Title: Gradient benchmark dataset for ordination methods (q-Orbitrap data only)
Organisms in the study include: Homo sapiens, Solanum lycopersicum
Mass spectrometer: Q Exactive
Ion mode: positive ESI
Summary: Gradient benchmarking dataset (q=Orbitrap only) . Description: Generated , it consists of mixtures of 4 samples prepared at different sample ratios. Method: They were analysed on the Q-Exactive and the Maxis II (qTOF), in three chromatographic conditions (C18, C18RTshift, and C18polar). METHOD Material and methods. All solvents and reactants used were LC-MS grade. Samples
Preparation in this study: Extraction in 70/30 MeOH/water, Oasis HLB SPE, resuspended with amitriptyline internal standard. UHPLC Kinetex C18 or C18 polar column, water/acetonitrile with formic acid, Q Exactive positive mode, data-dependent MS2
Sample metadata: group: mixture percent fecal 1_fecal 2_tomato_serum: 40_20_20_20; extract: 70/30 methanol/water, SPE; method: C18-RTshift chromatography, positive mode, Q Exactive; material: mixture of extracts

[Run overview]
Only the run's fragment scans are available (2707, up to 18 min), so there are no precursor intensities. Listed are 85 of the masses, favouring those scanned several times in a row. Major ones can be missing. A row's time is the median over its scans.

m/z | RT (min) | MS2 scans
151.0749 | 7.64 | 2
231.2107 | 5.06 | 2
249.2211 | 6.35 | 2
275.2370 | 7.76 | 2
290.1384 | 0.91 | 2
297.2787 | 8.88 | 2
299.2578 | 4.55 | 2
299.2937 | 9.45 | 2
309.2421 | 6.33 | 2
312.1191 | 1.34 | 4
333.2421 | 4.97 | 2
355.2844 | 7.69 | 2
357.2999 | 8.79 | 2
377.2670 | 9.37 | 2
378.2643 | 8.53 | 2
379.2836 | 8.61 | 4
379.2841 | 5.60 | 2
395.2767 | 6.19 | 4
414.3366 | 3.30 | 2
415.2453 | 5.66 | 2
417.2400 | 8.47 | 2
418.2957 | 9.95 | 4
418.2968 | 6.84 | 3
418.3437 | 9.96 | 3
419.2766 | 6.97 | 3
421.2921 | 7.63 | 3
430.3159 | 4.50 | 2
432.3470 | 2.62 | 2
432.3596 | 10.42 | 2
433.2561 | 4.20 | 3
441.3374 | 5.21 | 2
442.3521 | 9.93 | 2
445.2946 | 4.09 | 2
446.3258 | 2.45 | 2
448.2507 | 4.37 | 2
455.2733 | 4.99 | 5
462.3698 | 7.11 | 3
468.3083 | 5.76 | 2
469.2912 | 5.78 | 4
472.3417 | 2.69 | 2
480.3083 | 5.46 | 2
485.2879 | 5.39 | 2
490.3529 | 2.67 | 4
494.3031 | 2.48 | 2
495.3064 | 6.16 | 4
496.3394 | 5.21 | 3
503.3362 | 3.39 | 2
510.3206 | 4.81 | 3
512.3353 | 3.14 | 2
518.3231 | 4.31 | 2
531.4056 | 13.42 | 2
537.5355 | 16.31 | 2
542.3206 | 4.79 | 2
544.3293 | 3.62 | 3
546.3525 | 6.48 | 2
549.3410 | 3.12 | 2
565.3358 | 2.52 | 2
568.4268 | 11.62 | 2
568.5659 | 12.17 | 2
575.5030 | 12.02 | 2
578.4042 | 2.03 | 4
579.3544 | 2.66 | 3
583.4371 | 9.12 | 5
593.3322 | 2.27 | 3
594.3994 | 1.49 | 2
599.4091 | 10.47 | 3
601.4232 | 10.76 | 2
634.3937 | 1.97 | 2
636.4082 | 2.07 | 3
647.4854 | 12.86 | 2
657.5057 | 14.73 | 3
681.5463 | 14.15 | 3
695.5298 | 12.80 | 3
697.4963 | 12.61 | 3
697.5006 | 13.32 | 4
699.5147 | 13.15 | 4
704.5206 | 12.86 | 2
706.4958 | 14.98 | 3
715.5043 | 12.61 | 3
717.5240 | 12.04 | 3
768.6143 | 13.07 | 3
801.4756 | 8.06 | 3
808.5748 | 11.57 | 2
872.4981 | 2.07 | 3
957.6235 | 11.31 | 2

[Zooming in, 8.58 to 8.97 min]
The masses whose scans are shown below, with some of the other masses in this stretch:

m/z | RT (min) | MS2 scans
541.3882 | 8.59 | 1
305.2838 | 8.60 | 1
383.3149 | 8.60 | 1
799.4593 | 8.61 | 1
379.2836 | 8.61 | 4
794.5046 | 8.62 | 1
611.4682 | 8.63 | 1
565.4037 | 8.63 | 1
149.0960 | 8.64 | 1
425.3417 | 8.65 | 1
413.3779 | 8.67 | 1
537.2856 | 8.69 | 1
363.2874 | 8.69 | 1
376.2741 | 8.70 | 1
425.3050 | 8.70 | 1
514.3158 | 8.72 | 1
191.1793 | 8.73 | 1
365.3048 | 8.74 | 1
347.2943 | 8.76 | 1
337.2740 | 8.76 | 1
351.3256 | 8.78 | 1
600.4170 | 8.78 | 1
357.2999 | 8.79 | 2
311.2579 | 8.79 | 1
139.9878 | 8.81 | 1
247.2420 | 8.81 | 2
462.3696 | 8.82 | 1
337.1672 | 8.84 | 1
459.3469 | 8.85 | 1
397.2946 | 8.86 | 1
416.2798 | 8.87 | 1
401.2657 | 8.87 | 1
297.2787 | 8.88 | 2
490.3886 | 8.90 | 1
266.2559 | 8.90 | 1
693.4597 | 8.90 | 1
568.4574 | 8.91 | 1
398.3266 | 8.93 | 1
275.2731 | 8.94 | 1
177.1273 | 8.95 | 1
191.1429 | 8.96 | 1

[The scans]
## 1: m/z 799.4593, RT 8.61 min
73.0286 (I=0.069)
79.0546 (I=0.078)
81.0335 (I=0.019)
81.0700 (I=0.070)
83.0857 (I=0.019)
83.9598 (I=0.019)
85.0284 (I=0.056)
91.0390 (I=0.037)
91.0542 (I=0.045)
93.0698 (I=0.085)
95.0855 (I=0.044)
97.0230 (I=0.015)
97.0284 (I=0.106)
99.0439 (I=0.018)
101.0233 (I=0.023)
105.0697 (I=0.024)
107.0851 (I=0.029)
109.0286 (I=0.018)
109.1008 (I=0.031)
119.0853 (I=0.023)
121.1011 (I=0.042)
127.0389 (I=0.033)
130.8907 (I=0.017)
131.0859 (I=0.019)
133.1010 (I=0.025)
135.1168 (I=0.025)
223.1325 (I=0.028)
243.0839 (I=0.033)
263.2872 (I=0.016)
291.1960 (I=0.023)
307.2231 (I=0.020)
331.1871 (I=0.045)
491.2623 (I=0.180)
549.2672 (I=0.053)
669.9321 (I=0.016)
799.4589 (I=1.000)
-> C43H68NaO12+; most likely C43H68O12 as [M+Na]+. No structure assigned. This ion alone may not settle the call. Estimated probability 0.84.
Peak formulas, by exact mass:
- 799.4589 C43H68NaO12+ (precursor)
- 331.1871 C18H28NaO4+
- 307.2231 C17H32NaO3+
- 291.1960 C18H27O3+
- 243.0839 C9H16NaO6+
- 223.1325 C13H19O3+
- 131.0859 C10H11+
- 127.0389 C6H7O3+
- 119.0853 C9H11+
- 109.1008 C8H13+
- 109.0286 C6H5O2+
- 107.0851 C8H11+
- 105.0697 C8H9+
- 101.0233 C4H5O3+
- 99.0439 C5H7O2+
- 97.0284 C5H5O2+
- 95.0855 C7H11+
- 93.0698 C7H9+
- 91.0542 C7H7+
- 91.0390 C3H7O3+
- 85.0284 C4H5O2+
- 83.0857 C6H11+
- 81.0700 C6H9+
- 81.0335 C5H5O+
- 79.0546 C6H7+
- 73.0286 C3H5O2+

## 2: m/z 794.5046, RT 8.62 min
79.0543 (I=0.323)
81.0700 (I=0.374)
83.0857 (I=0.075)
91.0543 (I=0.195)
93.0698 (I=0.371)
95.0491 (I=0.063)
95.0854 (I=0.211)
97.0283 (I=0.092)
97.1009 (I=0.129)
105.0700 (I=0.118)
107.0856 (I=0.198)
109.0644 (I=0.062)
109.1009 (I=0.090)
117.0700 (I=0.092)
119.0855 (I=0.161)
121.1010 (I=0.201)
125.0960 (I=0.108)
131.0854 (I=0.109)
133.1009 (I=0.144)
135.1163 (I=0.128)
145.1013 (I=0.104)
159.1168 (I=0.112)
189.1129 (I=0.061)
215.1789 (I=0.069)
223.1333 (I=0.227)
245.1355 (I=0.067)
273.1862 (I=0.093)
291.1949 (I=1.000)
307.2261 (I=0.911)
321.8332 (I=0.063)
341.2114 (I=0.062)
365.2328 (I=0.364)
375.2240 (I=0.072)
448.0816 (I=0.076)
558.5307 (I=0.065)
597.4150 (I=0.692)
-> Comes out with scan 1, and together they fit one molecule, C43H68O12, as [M+Na]+ there and [M+NH4]+ here. The ion is then C43H72NO12+.
Peak formulas, by exact mass:
- 597.4150 C37H57O6+
- 365.2328 C21H33O5+
- 341.2114 C22H29O3+
- 307.2261 C19H31O3+
- 291.1949 C18H27O3+
- 223.1333 C13H19O3+
- 215.1789 C16H23+
- 189.1129 C9H17O4+
- 159.1168 C12H15+
- 145.1013 C11H13+
- 131.0854 C10H11+
- 125.0960 C8H13O+
- 119.0855 C9H11+
- 117.0700 C9H9+
- 109.1009 C8H13+
- 109.0644 C7H9O+
- 107.0856 C8H11+
- 105.0700 C8H9+
- 97.1009 C7H13+
- 97.0283 C5H5O2+
- 95.0854 C7H11+
- 95.0491 C6H7O+
- 93.0698 C7H9+
- 91.0543 C7H7+
- 83.0857 C6H11+
- 81.0700 C6H9+
- 79.0543 C6H7+

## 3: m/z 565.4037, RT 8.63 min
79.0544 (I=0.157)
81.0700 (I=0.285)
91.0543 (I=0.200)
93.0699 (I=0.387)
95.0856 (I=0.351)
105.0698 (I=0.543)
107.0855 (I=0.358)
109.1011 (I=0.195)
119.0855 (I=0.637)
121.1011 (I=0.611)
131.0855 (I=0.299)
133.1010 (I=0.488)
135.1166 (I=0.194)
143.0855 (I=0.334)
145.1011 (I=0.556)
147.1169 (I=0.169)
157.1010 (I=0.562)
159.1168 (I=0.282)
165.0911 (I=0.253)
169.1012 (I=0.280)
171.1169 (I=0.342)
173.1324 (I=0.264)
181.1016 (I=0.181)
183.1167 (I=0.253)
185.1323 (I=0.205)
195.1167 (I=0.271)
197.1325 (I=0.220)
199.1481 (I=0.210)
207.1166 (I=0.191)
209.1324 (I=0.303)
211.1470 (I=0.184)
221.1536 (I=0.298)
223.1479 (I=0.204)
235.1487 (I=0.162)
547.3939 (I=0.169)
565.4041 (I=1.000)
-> [M+H]+ of C40H52O2; a weak lead is CC(C#CC1=C(C)CC(O)CC1(C)C)=CC=CC(C)=CC=CC=C(C)C=CC=C(C)C#CC1C(C)=CC(O)CC1(C)C or something close to it. Estimated probability 0.51. Likely class: Prenol lipids.
Peak formulas, by exact mass:
- 565.4041 C40H53O2+ (precursor)
- 547.3939 C40H51O+ (loss of H2O)
- 235.1487 C18H19+
- 223.1479 C17H19+
- 221.1536 C14H21O2+
- 211.1470 C16H19+
- 209.1324 C16H17+
- 207.1166 C16H15+
- 199.1481 C15H19+
- 197.1325 C15H17+
- 195.1167 C15H15+
- 185.1323 C14H17+
- 183.1167 C14H15+
- 181.1016 C14H13+
- 173.1324 C13H17+
- 171.1169 C13H15+
- 169.1012 C13H13+
- 165.0911 C10H13O2+
- 159.1168 C12H15+
- 157.1010 C12H13+
- 147.1169 C11H15+
- 145.1011 C11H13+
- 143.0855 C11H11+
- 131.0855 C10H11+
- 119.0855 C9H11+
- 109.1011 C8H13+
- 107.0855 C8H11+
- 105.0698 C8H9+
- 95.0856 C7H11+
- 93.0699 C7H9+
- 91.0543 C7H7+
- 81.0700 C6H9+
- 79.0544 C6H7+
Structure candidates, most likely first:
- violaxanthin, CC(C=CC=C(C)C=CC12OC1(C)CC(O)CC2(C)C)=CC=CC=C(C)C=CC=C(C)C=CC12OC1(C)CC(O)CC2(C)C as [M+H-2H2O]+: 5%
- CC(C#CC1=C(C)CC(O)CC1(C)C)=CC=CC(C)=CC=CC=C(C)C=CC=C(C)C#CC1C(C)=CC(O)CC1(C)C as [M+H]+: 5%
- other: 90%

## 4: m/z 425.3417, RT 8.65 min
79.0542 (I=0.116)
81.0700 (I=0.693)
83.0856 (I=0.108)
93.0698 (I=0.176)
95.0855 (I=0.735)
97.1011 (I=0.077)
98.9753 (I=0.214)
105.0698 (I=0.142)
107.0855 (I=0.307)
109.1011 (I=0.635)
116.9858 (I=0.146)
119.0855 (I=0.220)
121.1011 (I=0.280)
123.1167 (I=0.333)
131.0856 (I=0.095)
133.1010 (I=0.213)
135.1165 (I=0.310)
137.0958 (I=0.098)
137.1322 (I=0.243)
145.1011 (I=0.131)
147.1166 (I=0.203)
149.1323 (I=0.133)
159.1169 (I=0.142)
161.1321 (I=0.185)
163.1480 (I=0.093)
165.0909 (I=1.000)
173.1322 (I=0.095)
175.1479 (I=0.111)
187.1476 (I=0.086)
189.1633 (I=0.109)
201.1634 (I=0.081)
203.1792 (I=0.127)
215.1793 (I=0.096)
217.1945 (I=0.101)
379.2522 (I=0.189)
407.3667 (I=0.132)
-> [M+H]+ of C29H44O2; a weak lead is alpha-Tocotrienol, CC(C)=CCCC(C)=CCCC(C)=CCCC1(C)CCc2c(C)c(O)c(C)c(C)c2O1 or something close to it. Estimated probability 0.51. Likely class: Prenol lipids.
Peak formulas, by exact mass:
- 217.1945 C16H25+
- 215.1793 C16H23+
- 203.1792 C15H23+
- 201.1634 C15H21+
- 189.1633 C14H21+
- 187.1476 C14H19+
- 175.1479 C13H19+
- 173.1322 C13H17+
- 165.0909 C10H13O2+
- 163.1480 C12H19+
- 161.1321 C12H17+
- 159.1169 C12H15+
- 149.1323 C11H17+
- 147.1166 C11H15+
- 145.1011 C11H13+
- 137.1322 C10H17+
- 137.0958 C9H13O+
- 131.0856 C10H11+
- 119.0855 C9H11+
- 109.1011 C8H13+
- 107.0855 C8H11+
- 105.0698 C8H9+
- 97.1011 C7H13+
- 95.0855 C7H11+
- 93.0698 C7H9+
- 83.0856 C6H11+
- 81.0700 C6H9+
- 79.0542 C6H7+
Structure candidates, most likely first:
- alpha-Tocotrienol, CC(C)=CCCC(C)=CCCC(C)=CCCC1(C)CCc2c(C)c(O)c(C)c(C)c2O1 as [M+H]+: 30%
- C=C(CCC=C(C)CCC=C(C)CCC=C(C)C)CCc1c(C)c(O)c(C)c(C)c1O as [M+H]+: 7%
- CC(C)=CCCC(C)=CCCC(C)=CCCC(C)(O)CCc1c(C)c(O)c(C)c(C)c1O as [M+H-H2O]+: 5%
- C=CC(=C(C)CCC=C(C)CCCC(C)C)C1(C)CCc2c(C)c(O)c(C)c(C)c2O1 as [M+H]+: 4%
- CC(C)=CCCC(C)=CCCC(C)=CCCC(C)(O)CCc1c(C)c(C)c(O)c(O)c1C as [M+H-H2O]+: 4%
- other: 50%

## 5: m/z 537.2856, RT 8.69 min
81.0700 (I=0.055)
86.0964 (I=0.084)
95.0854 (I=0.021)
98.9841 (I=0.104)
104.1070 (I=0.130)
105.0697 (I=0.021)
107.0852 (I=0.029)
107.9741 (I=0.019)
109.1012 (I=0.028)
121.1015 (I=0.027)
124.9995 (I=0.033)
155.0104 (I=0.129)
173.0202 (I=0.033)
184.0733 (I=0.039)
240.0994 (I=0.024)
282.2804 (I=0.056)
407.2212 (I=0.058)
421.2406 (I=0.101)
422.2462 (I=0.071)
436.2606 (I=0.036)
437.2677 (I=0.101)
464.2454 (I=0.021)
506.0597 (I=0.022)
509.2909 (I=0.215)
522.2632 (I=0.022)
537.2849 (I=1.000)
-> Best ion formula, uncertain: C33H37N4O3+. Estimated probability 0.54.
Peak formulas, by exact mass:
- 537.2849 C33H37N4O3+ (precursor)
- 522.2632 C32H34N4O3+•
- 509.2909 C32H37N4O2+ (loss of CO)
- 436.2606 C29H32N4+•
- 421.2406 C30H31NO+•
- 407.2212 C24H29N3O3+•
- 240.0994 C13H12N4O+•
- 109.1012 C8H13+
- 107.0852 C8H11+
- 105.0697 C8H9+
- 104.1070 C5H14NO+
- 95.0854 C7H11+
- 86.0964 C5H12N+
- 81.0700 C6H9+

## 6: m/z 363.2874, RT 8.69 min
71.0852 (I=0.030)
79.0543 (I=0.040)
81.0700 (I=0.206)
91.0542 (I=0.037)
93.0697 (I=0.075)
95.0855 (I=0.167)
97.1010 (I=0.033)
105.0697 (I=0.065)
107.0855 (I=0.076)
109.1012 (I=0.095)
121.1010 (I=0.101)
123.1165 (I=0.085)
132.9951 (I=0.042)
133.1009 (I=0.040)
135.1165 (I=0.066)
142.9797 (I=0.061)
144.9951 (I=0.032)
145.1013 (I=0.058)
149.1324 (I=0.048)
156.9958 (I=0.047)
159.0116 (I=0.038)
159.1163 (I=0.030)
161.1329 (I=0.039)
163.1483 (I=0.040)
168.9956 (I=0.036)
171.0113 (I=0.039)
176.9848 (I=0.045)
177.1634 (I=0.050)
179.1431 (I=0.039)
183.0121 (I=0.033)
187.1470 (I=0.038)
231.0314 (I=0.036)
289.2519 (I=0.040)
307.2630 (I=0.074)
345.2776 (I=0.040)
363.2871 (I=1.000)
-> Best ion formula, uncertain: C21H40NaO3+. This ion alone may not settle the call. Estimated probability 0.80.
Peak formulas, by exact mass:
- 363.2871 C21H40NaO3+ (precursor)
- 307.2630 C20H35O2+
- 289.2519 C20H33O+
- 187.1470 C14H19+
- 179.1431 C12H19O+
- 177.1634 C13H21+
- 163.1483 C12H19+
- 161.1329 C12H17+
- 159.1163 C12H15+
- 149.1324 C11H17+
- 145.1013 C11H13+
- 109.1012 C8H13+
- 107.0855 C8H11+
- 105.0697 C8H9+
- 97.1010 C7H13+
- 95.0855 C7H11+
- 93.0697 C7H9+
- 91.0542 C7H7+
- 81.0700 C6H9+
- 79.0543 C6H7+
- 71.0852 C5H11+

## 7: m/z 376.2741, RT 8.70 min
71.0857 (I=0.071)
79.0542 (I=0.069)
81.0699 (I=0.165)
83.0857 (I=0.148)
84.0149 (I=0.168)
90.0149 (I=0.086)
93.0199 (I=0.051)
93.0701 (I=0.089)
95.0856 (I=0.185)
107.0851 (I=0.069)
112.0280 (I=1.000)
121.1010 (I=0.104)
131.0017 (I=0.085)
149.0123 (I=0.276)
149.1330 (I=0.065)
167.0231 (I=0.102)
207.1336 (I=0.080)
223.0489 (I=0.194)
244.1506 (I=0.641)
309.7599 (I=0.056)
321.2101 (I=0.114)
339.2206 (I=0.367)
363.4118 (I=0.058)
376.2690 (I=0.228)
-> Small ions: 107.0851 C8H11+, 95.0856 C7H11+, 93.0701 C7H9+, 83.0857 C6H11+, 81.0699 C6H9+, 79.0542 C6H7+, 71.0857 C5H11+.

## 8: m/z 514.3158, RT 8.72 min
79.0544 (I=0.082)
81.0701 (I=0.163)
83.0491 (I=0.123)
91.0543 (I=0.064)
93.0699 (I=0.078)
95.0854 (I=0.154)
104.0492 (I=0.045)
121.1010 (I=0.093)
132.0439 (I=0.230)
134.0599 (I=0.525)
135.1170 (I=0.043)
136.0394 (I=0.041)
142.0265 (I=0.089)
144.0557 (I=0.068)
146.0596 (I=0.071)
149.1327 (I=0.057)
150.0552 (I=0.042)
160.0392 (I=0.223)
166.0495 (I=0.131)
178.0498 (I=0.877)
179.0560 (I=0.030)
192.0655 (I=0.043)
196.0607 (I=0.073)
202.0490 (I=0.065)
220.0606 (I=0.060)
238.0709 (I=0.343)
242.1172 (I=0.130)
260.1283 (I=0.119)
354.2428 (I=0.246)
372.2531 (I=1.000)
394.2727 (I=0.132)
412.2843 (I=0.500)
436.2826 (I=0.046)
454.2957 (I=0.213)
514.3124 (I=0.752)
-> Precursor loses C2H4O2 to 454.2957. Formula candidates: C30H44NO6+, score 0.90. Assuming C30H44NO6+: assigned ions: 454.2957 C28H40NO4+, 412.2843 C26H38NO3+, 394.2727 C26H36NO2+, 372.2531 C23H34NO3+, 354.2428 C23H32NO2+, 260.1283 C15H18NO3+, 242.1172 C15H16NO2+, 238.0709 C11H12NO5+, 220.0606 C11H10NO4+, 202.0490 C11H8NO3+, 196.0607 C9H10NO4+, 192.0655 C10H10NO3+, 178.0498 C9H8NO3+, 166.0495 C8H8NO3+, 160.0392 C9H6NO2+, 150.0552 C8H8NO2+, 149.1327 C11H17+, 146.0596 C9H8NO+, 136.0394 C7H6NO2+, 134.0599 C8H8NO+, 132.0439 C8H6NO+, 104.0492 C7H6N+, 95.0854 C7H11+, 93.0699 C7H9+, 91.0543 C7H7+, 83.0491 C5H7O+, 81.0701 C6H9+, 79.0544 C6H7+.

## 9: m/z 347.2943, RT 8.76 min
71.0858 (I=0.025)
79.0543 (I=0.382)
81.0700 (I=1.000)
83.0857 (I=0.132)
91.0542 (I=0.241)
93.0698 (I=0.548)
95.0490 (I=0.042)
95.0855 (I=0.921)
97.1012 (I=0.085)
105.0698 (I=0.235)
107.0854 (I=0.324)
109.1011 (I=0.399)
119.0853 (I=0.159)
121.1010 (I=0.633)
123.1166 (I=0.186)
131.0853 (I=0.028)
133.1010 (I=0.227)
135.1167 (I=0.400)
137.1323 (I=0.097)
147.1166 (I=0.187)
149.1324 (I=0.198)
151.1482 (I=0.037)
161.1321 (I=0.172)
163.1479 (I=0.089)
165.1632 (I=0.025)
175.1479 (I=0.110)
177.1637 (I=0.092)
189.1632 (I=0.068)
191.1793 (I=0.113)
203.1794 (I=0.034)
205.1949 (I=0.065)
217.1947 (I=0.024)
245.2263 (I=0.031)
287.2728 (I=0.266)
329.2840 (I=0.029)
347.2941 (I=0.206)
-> Tentatively the lipid FA 23:4 (C23H38O2, [M+H]+). Estimated probability 0.69.
Peak formulas, by exact mass:
- 347.2941 C23H39O2+ (precursor)
- 287.2728 C21H35+ (loss of C2H4O2)
- 205.1949 C15H25+
- 191.1793 C14H23+
- 189.1632 C14H21+
- 177.1637 C13H21+
- 175.1479 C13H19+
- 163.1479 C12H19+
- 161.1321 C12H17+
- 149.1324 C11H17+
- 147.1166 C11H15+
- 137.1323 C10H17+
- 119.0853 C9H11+
- 109.1011 C8H13+
- 107.0854 C8H11+
- 105.0698 C8H9+
- 97.1012 C7H13+
- 95.0855 C7H11+
- 95.0490 C6H7O+
- 93.0698 C7H9+
- 91.0542 C7H7+
- 83.0857 C6H11+
- 81.0700 C6H9+
- 79.0543 C6H7+

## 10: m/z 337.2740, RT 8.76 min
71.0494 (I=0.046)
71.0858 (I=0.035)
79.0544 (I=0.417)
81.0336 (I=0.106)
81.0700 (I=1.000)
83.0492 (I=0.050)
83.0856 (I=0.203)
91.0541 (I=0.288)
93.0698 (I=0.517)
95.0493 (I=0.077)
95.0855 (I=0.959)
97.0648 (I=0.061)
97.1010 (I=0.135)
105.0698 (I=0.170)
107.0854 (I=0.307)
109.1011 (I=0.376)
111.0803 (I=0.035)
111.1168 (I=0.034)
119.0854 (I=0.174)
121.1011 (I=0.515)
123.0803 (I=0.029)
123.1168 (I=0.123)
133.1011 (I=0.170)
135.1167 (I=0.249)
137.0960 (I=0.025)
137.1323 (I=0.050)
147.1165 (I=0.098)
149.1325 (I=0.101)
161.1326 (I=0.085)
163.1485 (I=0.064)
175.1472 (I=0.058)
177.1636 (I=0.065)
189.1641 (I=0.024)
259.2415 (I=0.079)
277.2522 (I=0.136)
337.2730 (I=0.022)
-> C21H37O3+; most likely C21H38O4 as [M+H-H2O]+. No structure assigned. Estimated probability 0.87.
Peak formulas, by exact mass:
- 337.2730 C21H37O3+ (precursor)
- 277.2522 C19H33O+ (loss of C2H4O2)
- 259.2415 C19H31+ (loss of C2H6O3)
- 177.1636 C13H21+
- 175.1472 C13H19+
- 163.1485 C12H19+
- 161.1326 C12H17+
- 149.1325 C11H17+
- 147.1165 C11H15+
- 137.1323 C10H17+
- 119.0854 C9H11+
- 109.1011 C8H13+
- 107.0854 C8H11+
- 105.0698 C8H9+
- 97.1010 C7H13+
- 97.0648 C6H9O+
- 95.0855 C7H11+
- 95.0493 C6H7O+
- 93.0698 C7H9+
- 91.0541 C7H7+
- 83.0856 C6H11+
- 83.0492 C5H7O+
- 81.0700 C6H9+
- 81.0336 C5H5O+
- 79.0544 C6H7+
- 71.0494 C4H7O+

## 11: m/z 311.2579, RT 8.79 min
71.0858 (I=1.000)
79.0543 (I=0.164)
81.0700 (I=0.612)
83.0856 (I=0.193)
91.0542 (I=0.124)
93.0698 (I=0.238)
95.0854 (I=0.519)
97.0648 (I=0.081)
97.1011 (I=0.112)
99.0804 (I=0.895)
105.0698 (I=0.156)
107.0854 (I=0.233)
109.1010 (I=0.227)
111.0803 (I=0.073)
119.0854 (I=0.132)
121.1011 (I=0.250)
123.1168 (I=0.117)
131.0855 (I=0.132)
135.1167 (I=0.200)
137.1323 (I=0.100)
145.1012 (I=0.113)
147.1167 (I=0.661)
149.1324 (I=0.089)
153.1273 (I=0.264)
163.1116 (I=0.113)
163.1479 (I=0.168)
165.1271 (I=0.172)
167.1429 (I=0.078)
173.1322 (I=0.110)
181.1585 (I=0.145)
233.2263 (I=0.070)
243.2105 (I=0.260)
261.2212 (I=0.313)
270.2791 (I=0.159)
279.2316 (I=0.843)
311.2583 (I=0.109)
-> Tentatively the lipid FA 18:2;O methyl ester (C19H34O3, [M+H]+). Estimated probability 0.64.
Peak formulas, by exact mass:
- 311.2583 C19H35O3+ (precursor)
- 279.2316 C18H31O2+ (loss of CH4O)
- 261.2212 C18H29O+
- 243.2105 C18H27+
- 233.2263 C17H29+ (loss of C2H6O3)
- 181.1585 C12H21O+
- 167.1429 C11H19O+
- 165.1271 C11H17O+
- 163.1479 C12H19+
- 163.1116 C11H15O+
- 153.1273 C10H17O+
- 149.1324 C11H17+
- 147.1167 C11H15+
- 145.1012 C11H13+
- 137.1323 C10H17+
- 131.0855 C10H11+
- 119.0854 C9H11+
- 111.0803 C7H11O+
- 109.1010 C8H13+
- 107.0854 C8H11+
- 105.0698 C8H9+
- 99.0804 C6H11O+
- 97.1011 C7H13+
- 97.0648 C6H9O+
- 95.0854 C7H11+
- 93.0698 C7H9+
- 91.0542 C7H7+
- 83.0856 C6H11+
- 81.0700 C6H9+
- 79.0543 C6H7+
- 71.0858 C5H11+

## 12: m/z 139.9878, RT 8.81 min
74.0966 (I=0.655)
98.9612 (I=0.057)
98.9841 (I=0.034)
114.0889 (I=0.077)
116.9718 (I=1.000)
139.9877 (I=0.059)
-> Reads as inorganic or metal-containing ion. Estimated probability 0.80.

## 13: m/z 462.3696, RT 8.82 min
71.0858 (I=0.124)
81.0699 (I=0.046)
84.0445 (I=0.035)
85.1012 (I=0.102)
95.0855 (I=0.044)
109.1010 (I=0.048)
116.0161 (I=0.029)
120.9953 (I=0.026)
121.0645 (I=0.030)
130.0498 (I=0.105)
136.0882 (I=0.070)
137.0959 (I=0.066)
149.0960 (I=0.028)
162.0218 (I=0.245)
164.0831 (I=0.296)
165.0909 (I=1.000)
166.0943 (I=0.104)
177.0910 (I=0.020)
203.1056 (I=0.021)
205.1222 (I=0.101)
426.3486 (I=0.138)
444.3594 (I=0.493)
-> Precursor loses H2O to 444.3594, 2 H2O to 426.3486. Formula candidates: C25H53NO4P+, score 0.73; C27H48N3O3+, score 0.24. The first would be C25H52NO4P as [M+H]+. Assuming C25H53NO4P+: fragments: 444.3594 C25H51NO3P+, 137.0959 C9H13O+, 109.1010 C8H13+, 95.0855 C7H11+, 85.1012 C6H13+, 81.0699 C6H9+, 71.0858 C5H11+.

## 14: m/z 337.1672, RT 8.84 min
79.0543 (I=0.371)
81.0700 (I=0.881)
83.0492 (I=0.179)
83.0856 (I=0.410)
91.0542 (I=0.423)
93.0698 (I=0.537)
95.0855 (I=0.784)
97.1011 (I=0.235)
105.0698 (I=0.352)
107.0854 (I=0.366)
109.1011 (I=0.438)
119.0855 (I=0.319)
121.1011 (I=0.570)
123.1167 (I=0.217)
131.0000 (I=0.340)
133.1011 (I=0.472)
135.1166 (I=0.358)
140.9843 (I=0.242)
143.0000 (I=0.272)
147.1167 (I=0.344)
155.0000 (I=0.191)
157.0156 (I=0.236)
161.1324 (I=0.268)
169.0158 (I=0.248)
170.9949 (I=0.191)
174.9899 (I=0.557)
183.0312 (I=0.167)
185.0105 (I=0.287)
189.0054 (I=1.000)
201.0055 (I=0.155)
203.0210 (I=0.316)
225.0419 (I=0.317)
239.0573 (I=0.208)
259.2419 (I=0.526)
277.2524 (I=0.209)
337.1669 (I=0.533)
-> Likely nickel adduct ion: NiC18H31O2+. This scan alone may not settle the call. Estimated probability 0.93.

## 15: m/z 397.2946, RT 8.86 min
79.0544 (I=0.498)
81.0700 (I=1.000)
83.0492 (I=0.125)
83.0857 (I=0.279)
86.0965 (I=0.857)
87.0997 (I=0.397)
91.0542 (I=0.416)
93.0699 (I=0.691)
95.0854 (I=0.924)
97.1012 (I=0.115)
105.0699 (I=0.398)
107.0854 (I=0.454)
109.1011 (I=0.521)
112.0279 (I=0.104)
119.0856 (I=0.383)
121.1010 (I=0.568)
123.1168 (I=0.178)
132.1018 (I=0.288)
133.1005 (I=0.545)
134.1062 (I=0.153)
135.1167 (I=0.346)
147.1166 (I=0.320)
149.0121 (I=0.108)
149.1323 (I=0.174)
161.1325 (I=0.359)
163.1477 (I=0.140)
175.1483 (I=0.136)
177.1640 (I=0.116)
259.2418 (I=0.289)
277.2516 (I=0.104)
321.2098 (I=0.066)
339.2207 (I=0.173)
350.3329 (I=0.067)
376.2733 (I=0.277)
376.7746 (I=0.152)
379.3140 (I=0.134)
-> Small ions: 163.1477 C12H19+, 161.1325 C12H17+, 149.1323 C11H17+, 147.1166 C11H15+, 132.1018 C6H14NO2+, 119.0856 C9H11+, 109.1011 C8H13+, 107.0854 C8H11+, 105.0699 C8H9+, 97.1012 C7H13+, 95.0854 C7H11+, 93.0699 C7H9+, 91.0542 C7H7+, 86.0965 C5H12N+, 83.0857 C6H11+, 83.0492 C5H7O+, 81.0700 C6H9+, 79.0544 C6H7+. Commonly read as 91.0542 (benzyl or tropylium), 86.0965 (leucine or isoleucine immonium), though other structures fit.

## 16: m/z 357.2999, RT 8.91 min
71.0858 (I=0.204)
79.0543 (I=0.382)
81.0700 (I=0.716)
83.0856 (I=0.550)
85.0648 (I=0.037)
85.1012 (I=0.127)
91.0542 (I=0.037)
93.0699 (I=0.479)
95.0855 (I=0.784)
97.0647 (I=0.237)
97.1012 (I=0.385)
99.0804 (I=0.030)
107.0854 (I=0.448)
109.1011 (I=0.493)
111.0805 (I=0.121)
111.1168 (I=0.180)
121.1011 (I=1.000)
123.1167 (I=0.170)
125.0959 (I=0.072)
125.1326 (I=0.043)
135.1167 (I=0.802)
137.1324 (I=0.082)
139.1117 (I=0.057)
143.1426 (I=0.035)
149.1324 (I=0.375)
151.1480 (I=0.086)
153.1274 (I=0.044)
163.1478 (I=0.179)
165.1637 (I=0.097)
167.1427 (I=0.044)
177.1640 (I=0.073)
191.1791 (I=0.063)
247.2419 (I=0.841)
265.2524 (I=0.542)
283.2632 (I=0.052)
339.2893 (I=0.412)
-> C21H40O4, seen as [M+H]+: MG 18:1.
Peak formulas, by exact mass:
- 339.2893 C21H39O3+ (loss of H2O)
- 265.2524 C18H33O+ (loss of C3H8O3)
- 247.2419 C18H31+
- 191.1791 C14H23+
- 165.1637 C12H21+
- 163.1478 C12H19+
- 151.1480 C11H19+
- 149.1324 C11H17+
- 139.1117 C9H15O+
- 137.1324 C10H17+
- 125.1326 C9H17+
- 125.0959 C8H13O+
- 111.1168 C8H15+
- 111.0805 C7H11O+
- 109.1011 C8H13+
- 107.0854 C8H11+
- 99.0804 C6H11O+
- 97.1012 C7H13+
- 97.0647 C6H9O+
- 95.0855 C7H11+
- 93.0699 C7H9+
- 85.1012 C6H13+
- 85.0648 C5H9O+
- 83.0856 C6H11+
- 81.0700 C6H9+
- 79.0543 C6H7+

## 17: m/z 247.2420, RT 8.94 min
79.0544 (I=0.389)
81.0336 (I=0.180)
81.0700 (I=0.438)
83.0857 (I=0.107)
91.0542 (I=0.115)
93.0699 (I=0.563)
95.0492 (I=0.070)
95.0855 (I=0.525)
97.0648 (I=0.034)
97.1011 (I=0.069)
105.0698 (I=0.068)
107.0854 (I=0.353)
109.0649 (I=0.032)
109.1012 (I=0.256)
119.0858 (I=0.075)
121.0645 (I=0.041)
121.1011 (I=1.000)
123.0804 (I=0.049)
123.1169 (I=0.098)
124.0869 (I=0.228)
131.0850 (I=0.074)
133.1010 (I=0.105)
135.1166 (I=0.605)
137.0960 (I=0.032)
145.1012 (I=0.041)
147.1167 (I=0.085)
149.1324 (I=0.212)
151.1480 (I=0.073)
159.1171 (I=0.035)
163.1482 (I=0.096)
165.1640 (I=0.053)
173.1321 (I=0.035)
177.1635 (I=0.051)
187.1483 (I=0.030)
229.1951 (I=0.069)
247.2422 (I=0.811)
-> The ion is C18H31+. Estimated probability 1.00.
Peak formulas, by exact mass:
- 247.2422 C18H31+ (precursor)
- 177.1635 C13H21+ (loss of C5H10)
- 165.1640 C12H21+ (loss of C6H10)
- 163.1482 C12H19+ (loss of C6H12)
- 151.1480 C11H19+ (loss of C7H12)
- 149.1324 C11H17+ (loss of C7H14)
- 147.1167 C11H15+
- 119.0858 C9H11+
- 109.1012 C8H13+
- 107.0854 C8H11+
- 105.0698 C8H9+
- 97.1011 C7H13+
- 95.0855 C7H11+
- 93.0699 C7H9+
- 91.0542 C7H7+
- 83.0857 C6H11+
- 81.0700 C6H9+
- 79.0544 C6H7+

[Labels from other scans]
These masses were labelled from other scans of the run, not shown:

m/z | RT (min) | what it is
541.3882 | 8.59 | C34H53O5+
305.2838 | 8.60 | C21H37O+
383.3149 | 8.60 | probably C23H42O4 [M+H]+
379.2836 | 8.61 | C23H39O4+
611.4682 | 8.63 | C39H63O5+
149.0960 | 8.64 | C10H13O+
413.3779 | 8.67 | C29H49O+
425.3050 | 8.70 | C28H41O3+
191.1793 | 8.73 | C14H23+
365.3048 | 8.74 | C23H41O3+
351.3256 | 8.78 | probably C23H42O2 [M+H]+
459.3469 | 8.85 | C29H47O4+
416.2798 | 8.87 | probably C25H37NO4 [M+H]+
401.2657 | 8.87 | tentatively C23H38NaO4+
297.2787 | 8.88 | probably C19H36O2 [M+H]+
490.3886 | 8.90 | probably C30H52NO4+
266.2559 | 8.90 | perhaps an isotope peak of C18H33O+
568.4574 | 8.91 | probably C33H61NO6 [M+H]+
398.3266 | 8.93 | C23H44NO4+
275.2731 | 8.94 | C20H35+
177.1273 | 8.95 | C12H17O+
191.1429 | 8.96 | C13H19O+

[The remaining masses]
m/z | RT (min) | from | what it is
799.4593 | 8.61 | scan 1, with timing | probably [M+Na]+ of the molecule that gives 794.5046 (C43H68O12)
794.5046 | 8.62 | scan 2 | probably C43H68O12 [M+NH4]+
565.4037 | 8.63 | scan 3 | tentatively CC(C#CC1=C(C)CC(O)CC1(C)C)=CC=CC(C)=CC=CC=C(C)C=CC=C(C)C#CC1C(C)=CC(O)CC1(C)C or an isomer, C40H52O2 [M+H]+
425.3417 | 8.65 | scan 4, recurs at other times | tentatively alpha-Tocotrienol or an isomer, C29H44O2 [M+H]+ (perhaps background, or a peak's tail)
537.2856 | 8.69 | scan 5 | tentatively C33H37N4O3+
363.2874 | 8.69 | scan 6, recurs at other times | tentatively C21H40NaO3+ (perhaps background, or a peak's tail)
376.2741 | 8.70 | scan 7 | unlabelled
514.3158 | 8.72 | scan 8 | unlabelled
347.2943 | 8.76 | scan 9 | tentatively FA 23:4, C23H38O2 [M+H]+
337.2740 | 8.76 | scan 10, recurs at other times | probably C21H38O4 [M+H-H2O]+ (perhaps background, or a peak's tail)
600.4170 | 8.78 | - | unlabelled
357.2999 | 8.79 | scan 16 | putatively MG 18:1, C21H40O4 [M+H]+
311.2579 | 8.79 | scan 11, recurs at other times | tentatively FA 18:2;O methyl ester, C19H34O3 [M+H]+ (perhaps background, or a peak's tail)
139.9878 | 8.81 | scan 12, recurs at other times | probably an inorganic or metal-containing ion (perhaps background, or a peak's tail)
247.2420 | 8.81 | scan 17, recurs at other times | C18H31+ (perhaps background, or a peak's tail)
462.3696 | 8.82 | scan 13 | unlabelled
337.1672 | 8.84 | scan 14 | probably a nickel adduct ion
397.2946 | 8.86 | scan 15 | unlabelled
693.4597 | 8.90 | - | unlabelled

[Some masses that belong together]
- At 8.62 min, 2 masses probably come from one molecule, C43H68O12: 794.5046 [M+NH4]+ and 799.4593 [M+Na]+.